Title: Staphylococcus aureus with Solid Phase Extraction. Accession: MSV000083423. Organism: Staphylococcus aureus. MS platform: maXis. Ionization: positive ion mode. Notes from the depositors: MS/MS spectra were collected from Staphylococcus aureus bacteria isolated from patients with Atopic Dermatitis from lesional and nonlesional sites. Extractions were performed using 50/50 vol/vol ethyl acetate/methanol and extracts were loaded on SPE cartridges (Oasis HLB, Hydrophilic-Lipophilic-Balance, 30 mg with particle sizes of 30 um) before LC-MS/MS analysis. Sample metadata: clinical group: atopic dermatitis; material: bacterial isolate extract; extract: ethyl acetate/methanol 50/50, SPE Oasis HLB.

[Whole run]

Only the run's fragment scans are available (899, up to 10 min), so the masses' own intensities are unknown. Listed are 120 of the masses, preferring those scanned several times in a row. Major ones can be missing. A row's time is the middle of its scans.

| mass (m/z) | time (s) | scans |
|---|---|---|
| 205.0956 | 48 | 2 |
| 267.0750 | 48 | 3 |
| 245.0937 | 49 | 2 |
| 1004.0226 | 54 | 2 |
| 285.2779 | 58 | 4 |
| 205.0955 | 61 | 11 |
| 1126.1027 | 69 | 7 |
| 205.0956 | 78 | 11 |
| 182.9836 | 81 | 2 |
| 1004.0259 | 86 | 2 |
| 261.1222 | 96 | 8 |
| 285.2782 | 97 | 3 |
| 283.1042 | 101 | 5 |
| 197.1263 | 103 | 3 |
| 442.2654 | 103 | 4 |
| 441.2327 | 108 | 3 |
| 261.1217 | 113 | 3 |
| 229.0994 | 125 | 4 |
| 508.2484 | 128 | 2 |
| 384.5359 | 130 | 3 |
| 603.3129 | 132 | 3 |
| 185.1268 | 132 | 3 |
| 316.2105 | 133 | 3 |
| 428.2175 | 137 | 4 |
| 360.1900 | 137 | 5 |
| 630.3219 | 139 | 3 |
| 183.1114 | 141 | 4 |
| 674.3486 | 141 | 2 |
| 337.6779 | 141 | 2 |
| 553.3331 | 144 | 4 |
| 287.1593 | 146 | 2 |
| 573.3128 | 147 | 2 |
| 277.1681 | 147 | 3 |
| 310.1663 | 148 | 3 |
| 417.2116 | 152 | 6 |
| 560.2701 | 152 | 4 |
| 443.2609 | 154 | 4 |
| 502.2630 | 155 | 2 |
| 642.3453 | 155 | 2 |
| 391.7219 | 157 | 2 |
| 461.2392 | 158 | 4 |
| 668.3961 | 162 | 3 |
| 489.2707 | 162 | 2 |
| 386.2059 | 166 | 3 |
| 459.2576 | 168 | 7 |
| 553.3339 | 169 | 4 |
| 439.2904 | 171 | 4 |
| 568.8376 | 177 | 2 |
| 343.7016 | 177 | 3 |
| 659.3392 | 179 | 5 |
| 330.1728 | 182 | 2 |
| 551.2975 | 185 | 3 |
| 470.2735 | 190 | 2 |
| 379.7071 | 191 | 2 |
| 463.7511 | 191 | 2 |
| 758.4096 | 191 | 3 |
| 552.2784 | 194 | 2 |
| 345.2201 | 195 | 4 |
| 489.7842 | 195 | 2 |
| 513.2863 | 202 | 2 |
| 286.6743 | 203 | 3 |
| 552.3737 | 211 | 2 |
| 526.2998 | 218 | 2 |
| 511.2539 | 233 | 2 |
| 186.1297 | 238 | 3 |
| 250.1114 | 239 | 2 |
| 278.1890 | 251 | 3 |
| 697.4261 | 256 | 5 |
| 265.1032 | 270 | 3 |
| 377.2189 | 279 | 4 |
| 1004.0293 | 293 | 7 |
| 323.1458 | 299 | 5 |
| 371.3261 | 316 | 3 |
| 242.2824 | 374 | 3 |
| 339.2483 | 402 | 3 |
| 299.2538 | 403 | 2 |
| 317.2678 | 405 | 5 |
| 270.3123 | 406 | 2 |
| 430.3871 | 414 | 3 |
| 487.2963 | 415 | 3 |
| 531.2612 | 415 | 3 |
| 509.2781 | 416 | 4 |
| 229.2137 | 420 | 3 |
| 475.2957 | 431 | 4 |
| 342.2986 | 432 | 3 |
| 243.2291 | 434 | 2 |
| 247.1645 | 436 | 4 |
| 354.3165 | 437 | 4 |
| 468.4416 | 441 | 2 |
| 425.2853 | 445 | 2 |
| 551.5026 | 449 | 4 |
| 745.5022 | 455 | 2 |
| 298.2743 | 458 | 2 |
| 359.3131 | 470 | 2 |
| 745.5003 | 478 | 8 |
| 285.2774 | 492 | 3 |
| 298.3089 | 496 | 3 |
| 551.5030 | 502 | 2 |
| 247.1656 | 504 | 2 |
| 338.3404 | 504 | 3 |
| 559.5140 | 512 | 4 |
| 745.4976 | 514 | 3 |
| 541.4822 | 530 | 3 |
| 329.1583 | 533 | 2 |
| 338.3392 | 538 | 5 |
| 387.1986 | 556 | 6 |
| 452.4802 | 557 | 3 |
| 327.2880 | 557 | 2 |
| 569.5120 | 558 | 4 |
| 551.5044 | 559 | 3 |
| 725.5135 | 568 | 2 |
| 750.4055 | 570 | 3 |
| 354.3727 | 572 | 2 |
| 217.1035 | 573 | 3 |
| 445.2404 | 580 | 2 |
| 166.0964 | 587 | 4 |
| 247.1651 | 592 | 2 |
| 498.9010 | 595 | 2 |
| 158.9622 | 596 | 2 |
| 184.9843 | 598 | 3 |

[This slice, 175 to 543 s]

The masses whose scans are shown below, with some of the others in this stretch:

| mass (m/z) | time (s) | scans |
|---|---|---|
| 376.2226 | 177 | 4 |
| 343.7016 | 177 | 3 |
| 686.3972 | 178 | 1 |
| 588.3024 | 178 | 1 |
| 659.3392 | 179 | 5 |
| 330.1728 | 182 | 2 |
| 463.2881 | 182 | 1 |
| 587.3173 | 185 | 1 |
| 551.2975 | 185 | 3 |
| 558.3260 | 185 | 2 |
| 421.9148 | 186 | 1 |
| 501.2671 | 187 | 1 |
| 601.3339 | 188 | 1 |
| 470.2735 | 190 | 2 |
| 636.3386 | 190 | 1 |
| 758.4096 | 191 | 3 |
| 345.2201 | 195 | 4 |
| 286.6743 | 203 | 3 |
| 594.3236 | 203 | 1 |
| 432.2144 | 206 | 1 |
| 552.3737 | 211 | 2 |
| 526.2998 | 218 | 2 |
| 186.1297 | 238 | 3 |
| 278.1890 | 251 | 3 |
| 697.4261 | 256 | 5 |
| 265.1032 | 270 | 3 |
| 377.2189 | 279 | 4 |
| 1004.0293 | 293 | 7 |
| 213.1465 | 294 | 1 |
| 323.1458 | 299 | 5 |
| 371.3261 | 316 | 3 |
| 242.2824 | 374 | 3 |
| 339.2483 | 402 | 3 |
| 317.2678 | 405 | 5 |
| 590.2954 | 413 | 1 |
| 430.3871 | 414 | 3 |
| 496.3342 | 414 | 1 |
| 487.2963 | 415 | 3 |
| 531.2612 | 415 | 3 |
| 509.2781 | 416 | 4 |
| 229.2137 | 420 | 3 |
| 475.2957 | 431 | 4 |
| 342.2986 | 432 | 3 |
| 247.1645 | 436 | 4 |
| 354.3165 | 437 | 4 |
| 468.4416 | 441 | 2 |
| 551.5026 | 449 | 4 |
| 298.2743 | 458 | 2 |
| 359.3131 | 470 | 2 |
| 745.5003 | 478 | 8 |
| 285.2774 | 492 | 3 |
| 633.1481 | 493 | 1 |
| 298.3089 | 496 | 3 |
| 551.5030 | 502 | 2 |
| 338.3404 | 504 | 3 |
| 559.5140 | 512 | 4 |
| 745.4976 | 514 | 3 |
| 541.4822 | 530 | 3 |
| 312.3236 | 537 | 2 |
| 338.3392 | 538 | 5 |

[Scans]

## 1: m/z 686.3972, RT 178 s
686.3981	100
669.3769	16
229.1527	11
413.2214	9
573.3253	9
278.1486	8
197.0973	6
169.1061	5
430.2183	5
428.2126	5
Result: Best ion formula, uncertain: C33H52N9O7+. This spectrum alone may not be enough to confirm it. Estimated probability 0.61.
Possible structures for C33H51N9O7 [M+H]+ (probability): 0.37 CCC(C)C(NC(=O)C1CCCN1C(=O)C(Cc1ccccc1)NC(=O)C1CCCN1C(=O)CNC(=O)C(N)CCCNC(=N)N)C(=O)O; 0.63 other
Annotated peaks: 686.3981: C33H52N9O7+ precursor; 669.3769: C33H49N8O7+ loss of NH3

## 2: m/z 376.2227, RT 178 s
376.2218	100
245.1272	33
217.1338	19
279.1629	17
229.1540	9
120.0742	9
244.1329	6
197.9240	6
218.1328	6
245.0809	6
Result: C20H30N3O4+; most likely C20H29N3O4 as [M+H]+. No structure assigned. This scan alone may not settle the call. Estimated probability 0.89.
Annotated peaks: 376.2218: C20H30N3O4+ precursor; 245.1272: C14H17N2O2+; 245.0809: C14H13O4+; 244.1329: C15H18NO2+; 229.1540: C11H21N2O3+; 217.1338: C13H17N2O+

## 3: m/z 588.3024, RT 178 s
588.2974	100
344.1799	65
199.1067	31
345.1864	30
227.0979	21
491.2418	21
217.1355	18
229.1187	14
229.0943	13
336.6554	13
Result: C29H42N5O8+; most likely C29H41N5O8 as [M+H]+. No structure assigned. This scan alone may not settle the call. Estimated probability 0.88.
Annotated peaks: 588.2974: C29H42N5O8+ precursor; 491.2418: C25H35N2O8+ loss of C4H7N3; 229.1187: C10H17N2O4+; 227.0979: C5H15N4O6+; 199.1067: C9H15N2O3+

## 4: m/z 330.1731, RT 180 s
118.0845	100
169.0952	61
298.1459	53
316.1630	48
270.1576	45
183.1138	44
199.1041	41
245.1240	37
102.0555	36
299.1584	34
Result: Neutral losses: CH4O to 298.1459. By mass alone: 118.0845 C5H12NO2+, 102.0555 C4H8NO2+. Formula: undetermined. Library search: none.

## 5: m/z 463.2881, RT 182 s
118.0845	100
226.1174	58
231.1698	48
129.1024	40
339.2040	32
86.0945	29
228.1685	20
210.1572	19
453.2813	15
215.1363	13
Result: By mass alone: 118.0845 C5H12NO2+, 86.0945 C5H12N+. Formula: undetermined. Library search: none.

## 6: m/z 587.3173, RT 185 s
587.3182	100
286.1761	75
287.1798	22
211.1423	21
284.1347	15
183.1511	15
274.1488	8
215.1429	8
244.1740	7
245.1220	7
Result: C29H43N6O7+; most likely C29H42N6O7 as [M+H]+. No structure assigned. This scan alone may not settle the call. Estimated probability 0.91.
Annotated peaks: 587.3182: C29H43N6O7+ precursor; 284.1347: C11H18N5O4+; 274.1488: C10H20N5O4+; 244.1740: C10H22N5O2+; 215.1429: C15H19O+; 211.1423: C11H19N2O2+

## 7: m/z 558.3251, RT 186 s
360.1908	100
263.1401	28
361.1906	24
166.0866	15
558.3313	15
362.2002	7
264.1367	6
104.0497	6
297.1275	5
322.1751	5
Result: [M+H]+ of C29H43N5O6; a weak lead is CC(C)C(N)C(=O)NC(C(=O)N1CCCC1C(=O)N1CCCC1C(=O)NC(Cc1ccccc1)C(=O)O)C(C)C or something close to it. This scan alone may not settle the call. Estimated probability 0.62.
Annotated peaks: 558.3313: C29H44N5O6+ precursor; 362.2002: C14H28N5O6+; 360.1908: C19H26N3O4+; 322.1751: C16H24N3O4+; 297.1275: C22H17O+; 264.1367: C18H18NO+; 166.0866: C9H12NO2+; 104.0497: C7H6N+

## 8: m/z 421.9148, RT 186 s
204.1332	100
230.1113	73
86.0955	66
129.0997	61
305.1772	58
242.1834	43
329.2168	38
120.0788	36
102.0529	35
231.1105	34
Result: By mass alone: 102.0529 C4H8NO2+, 86.0955 C5H12N+. Formula: undetermined. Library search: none.

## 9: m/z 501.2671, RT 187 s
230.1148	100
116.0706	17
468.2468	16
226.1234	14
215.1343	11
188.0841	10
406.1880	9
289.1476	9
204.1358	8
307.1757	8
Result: Best ion formula, uncertain: C27H33N8O2+. This scan alone may not settle the call. Estimated probability 0.59.
Possible structures for C27H32N8O2 [M+H]+ (probability): 0.20 CCc1nc(N)nc(N)c1-c1ccc(OCCCOc2ccc(-c3c(N)nc(N)nc3CC)cc2)cc1; 0.80 other
Annotated peaks: 289.1476: C12H17N8O+; 226.1234: C15H16NO+; 116.0706: C5H10NO2+

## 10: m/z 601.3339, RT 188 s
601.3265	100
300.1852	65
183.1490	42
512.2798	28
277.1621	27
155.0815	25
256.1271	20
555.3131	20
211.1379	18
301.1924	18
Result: Formula: undetermined. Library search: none.

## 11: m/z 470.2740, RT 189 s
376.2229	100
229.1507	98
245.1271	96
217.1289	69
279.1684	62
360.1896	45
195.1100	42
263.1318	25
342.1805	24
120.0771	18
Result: Formula: undetermined. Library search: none.

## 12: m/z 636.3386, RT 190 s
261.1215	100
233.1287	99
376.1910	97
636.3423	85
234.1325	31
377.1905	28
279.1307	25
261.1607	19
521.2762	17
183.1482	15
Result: C34H46N5O7+; most likely C34H45N5O7 as [M+H]+. No structure assigned. This scan alone may not settle the call. Estimated probability 0.90.
Annotated peaks: 636.3423: C34H46N5O7+ precursor; 521.2762: C29H37N4O5+; 376.1910: C24H26NO3+; 261.1215: C14H17N2O3+; 233.1287: C13H17N2O2+; 183.1482: C10H19N2O+

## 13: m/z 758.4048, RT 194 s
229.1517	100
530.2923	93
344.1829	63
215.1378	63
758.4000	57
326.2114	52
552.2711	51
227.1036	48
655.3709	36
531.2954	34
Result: C37H56N7O10+; most likely C37H55N7O10 as [M+H]+. No structure assigned. This scan alone may not settle the call. Estimated probability 0.80.
Possible structures for C37H55N7O10 [M+H]+ (probability): 0.16 CC(NC(=O)C(N)C(C)C)C(=O)N1CCCC1C(=O)NC(Cc1ccccc1)C(=O)N1CCCC1C(=O)NC(CCC(=O)O)C(=O)NC(C(=O)O)C(C)C (in silico); 0.84 other
Annotated peaks: 758.4000: C37H56N7O10+ precursor; 215.1378: C10H19N2O3+

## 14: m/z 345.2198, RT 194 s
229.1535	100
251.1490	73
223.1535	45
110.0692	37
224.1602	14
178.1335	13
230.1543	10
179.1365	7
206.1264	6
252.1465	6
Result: Probably not a sample metabolite as such: magnesium adduct ion, MgC13H34N2O5Na+. Estimated probability 0.51.

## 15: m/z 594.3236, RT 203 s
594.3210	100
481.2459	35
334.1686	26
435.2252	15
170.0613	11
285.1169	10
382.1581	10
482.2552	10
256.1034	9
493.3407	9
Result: C30H45N5NaO6+; most likely C30H45N5O6 as [M+Na]+. No structure assigned. Another ion of the same compound would help confirm this. Estimated probability 0.82.
Annotated peaks: 594.3210: C30H45N5NaO6+ precursor; 382.1581: C20H25NNaO5+; 170.0613: C11H8NO+

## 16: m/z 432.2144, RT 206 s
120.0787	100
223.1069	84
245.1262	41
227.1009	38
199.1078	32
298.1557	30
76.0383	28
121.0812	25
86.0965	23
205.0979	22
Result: By mass alone: 86.0965 C5H12N+, 76.0383 C2H6NO2+. Formula: undetermined. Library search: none.

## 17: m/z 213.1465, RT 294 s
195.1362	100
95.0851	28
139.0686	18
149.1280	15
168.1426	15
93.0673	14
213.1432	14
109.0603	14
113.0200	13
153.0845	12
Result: C12H21O3+; most likely C12H20O3 as [M+H]+. No structure assigned. Estimated probability 0.85.
Annotated peaks: 195.1362: C12H19O2+ loss of H2O; 95.0851: C7H11+

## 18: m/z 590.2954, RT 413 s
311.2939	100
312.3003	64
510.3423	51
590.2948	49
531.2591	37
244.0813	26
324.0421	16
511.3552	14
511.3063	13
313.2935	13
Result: Best ion formula, uncertain: C25H52NO10S2+. Estimated probability 0.67.
Possible structures for C25H52NO10S2 [M]+ (probability): 0.16 CCCCCCCCCCCCCCCCCC(=O)OCC[N+](C)(CCOS(=O)(=O)O)CCOS(=O)(=O)O (in silico); 0.84 other
Annotated peaks: 590.2948: C25H52NO10S2+ precursor; 531.2591: C23H47O9S2+ loss of C2H5NO; 510.3423: C25H52NO7S+ loss of SO3; 313.2935: C20H41S+; 311.2939: C20H39O2+

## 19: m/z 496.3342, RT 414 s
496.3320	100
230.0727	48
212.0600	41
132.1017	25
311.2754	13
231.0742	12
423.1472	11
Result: C24H50NO7S+; most likely C24H49NO7S as [M+H]+. No structure assigned. This scan alone may not settle the call. Estimated probability 0.77.
Possible structures for C24H49NO7S [M+H]+ (probability): 0.15 CCCCCCCCCCCCCCCCCC(=O)OCCN(CCO)CCOS(=O)(=O)O (in silico); 0.85 other
Annotated peaks: 496.3320: C24H50NO7S+ precursor; 212.0600: C6H14NO5S+; 132.1017: C6H14NO2+

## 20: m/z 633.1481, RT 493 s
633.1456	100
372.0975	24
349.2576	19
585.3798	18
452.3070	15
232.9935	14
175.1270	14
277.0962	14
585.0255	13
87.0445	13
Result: Best ion formula, uncertain: C27H30NaO16+. This scan alone may not settle the call.

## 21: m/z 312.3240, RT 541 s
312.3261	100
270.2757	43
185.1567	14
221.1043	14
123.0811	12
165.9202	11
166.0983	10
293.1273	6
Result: Best ion formula, uncertain: C20H42NO+. This scan alone may not settle the call.

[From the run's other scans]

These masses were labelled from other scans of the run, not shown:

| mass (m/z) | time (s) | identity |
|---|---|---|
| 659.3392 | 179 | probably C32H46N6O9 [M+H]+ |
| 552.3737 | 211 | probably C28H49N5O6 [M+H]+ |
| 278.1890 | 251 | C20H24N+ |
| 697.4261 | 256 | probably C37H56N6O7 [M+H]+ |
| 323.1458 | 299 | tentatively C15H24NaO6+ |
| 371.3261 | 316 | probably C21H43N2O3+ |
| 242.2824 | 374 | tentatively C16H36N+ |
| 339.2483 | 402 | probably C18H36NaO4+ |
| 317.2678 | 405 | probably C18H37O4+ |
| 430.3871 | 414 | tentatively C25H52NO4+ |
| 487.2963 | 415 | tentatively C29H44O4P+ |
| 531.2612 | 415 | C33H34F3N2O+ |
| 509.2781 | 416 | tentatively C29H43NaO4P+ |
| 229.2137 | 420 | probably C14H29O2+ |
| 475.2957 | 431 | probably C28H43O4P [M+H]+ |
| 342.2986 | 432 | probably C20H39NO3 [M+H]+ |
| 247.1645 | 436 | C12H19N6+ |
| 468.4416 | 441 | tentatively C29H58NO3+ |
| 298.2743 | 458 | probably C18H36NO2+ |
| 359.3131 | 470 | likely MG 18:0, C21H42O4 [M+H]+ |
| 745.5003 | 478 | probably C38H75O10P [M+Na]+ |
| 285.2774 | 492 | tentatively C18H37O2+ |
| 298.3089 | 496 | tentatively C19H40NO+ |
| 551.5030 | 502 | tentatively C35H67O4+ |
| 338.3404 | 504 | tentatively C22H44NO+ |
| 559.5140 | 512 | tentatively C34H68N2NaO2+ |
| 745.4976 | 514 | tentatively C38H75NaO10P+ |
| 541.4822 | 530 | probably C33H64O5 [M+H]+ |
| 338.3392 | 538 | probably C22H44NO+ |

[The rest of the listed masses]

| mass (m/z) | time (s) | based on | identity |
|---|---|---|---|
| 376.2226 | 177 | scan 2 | probably C20H29N3O4 [M+H]+ |
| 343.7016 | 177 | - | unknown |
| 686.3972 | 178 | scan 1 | tentatively C33H52N9O7+ |
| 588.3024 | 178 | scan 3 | probably C29H41N5O8 [M+H]+ |
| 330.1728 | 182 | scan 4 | unknown |
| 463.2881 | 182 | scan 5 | unknown |
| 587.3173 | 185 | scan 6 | probably C29H42N6O7 [M+H]+ |
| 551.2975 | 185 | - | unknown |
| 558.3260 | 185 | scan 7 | tentatively CC(C)C(N)C(=O)NC(C(=O)N1CCCC1C(=O)N1CCCC1C(=O)NC(Cc1ccccc1)C(=O)O)C(C)C or an isomer, C29H43N5O6 [M+H]+ |
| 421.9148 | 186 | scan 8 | unknown |
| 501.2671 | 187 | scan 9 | tentatively C27H33N8O2+ |
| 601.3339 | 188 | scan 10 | unknown |
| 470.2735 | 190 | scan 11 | unknown |
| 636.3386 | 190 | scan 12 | probably C34H45N5O7 [M+H]+ |
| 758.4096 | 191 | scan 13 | probably C37H55N7O10 [M+H]+ |
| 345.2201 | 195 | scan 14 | probably a magnesium adduct ion |
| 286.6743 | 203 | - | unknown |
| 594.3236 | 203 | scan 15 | probably C30H45N5O6 [M+Na]+ |
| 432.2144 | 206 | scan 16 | unknown |
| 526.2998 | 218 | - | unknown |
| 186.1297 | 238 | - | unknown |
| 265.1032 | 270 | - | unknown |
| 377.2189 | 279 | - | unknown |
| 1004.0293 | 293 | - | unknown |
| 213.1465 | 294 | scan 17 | probably C12H20O3 [M+H]+ |
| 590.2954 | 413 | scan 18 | tentatively C25H52NO10S2+ |
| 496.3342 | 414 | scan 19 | probably C24H49NO7S [M+H]+ |
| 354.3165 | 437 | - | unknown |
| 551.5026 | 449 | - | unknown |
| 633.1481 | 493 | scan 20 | tentatively C27H30NaO16+ |
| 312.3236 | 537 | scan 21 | tentatively C20H42NO+ |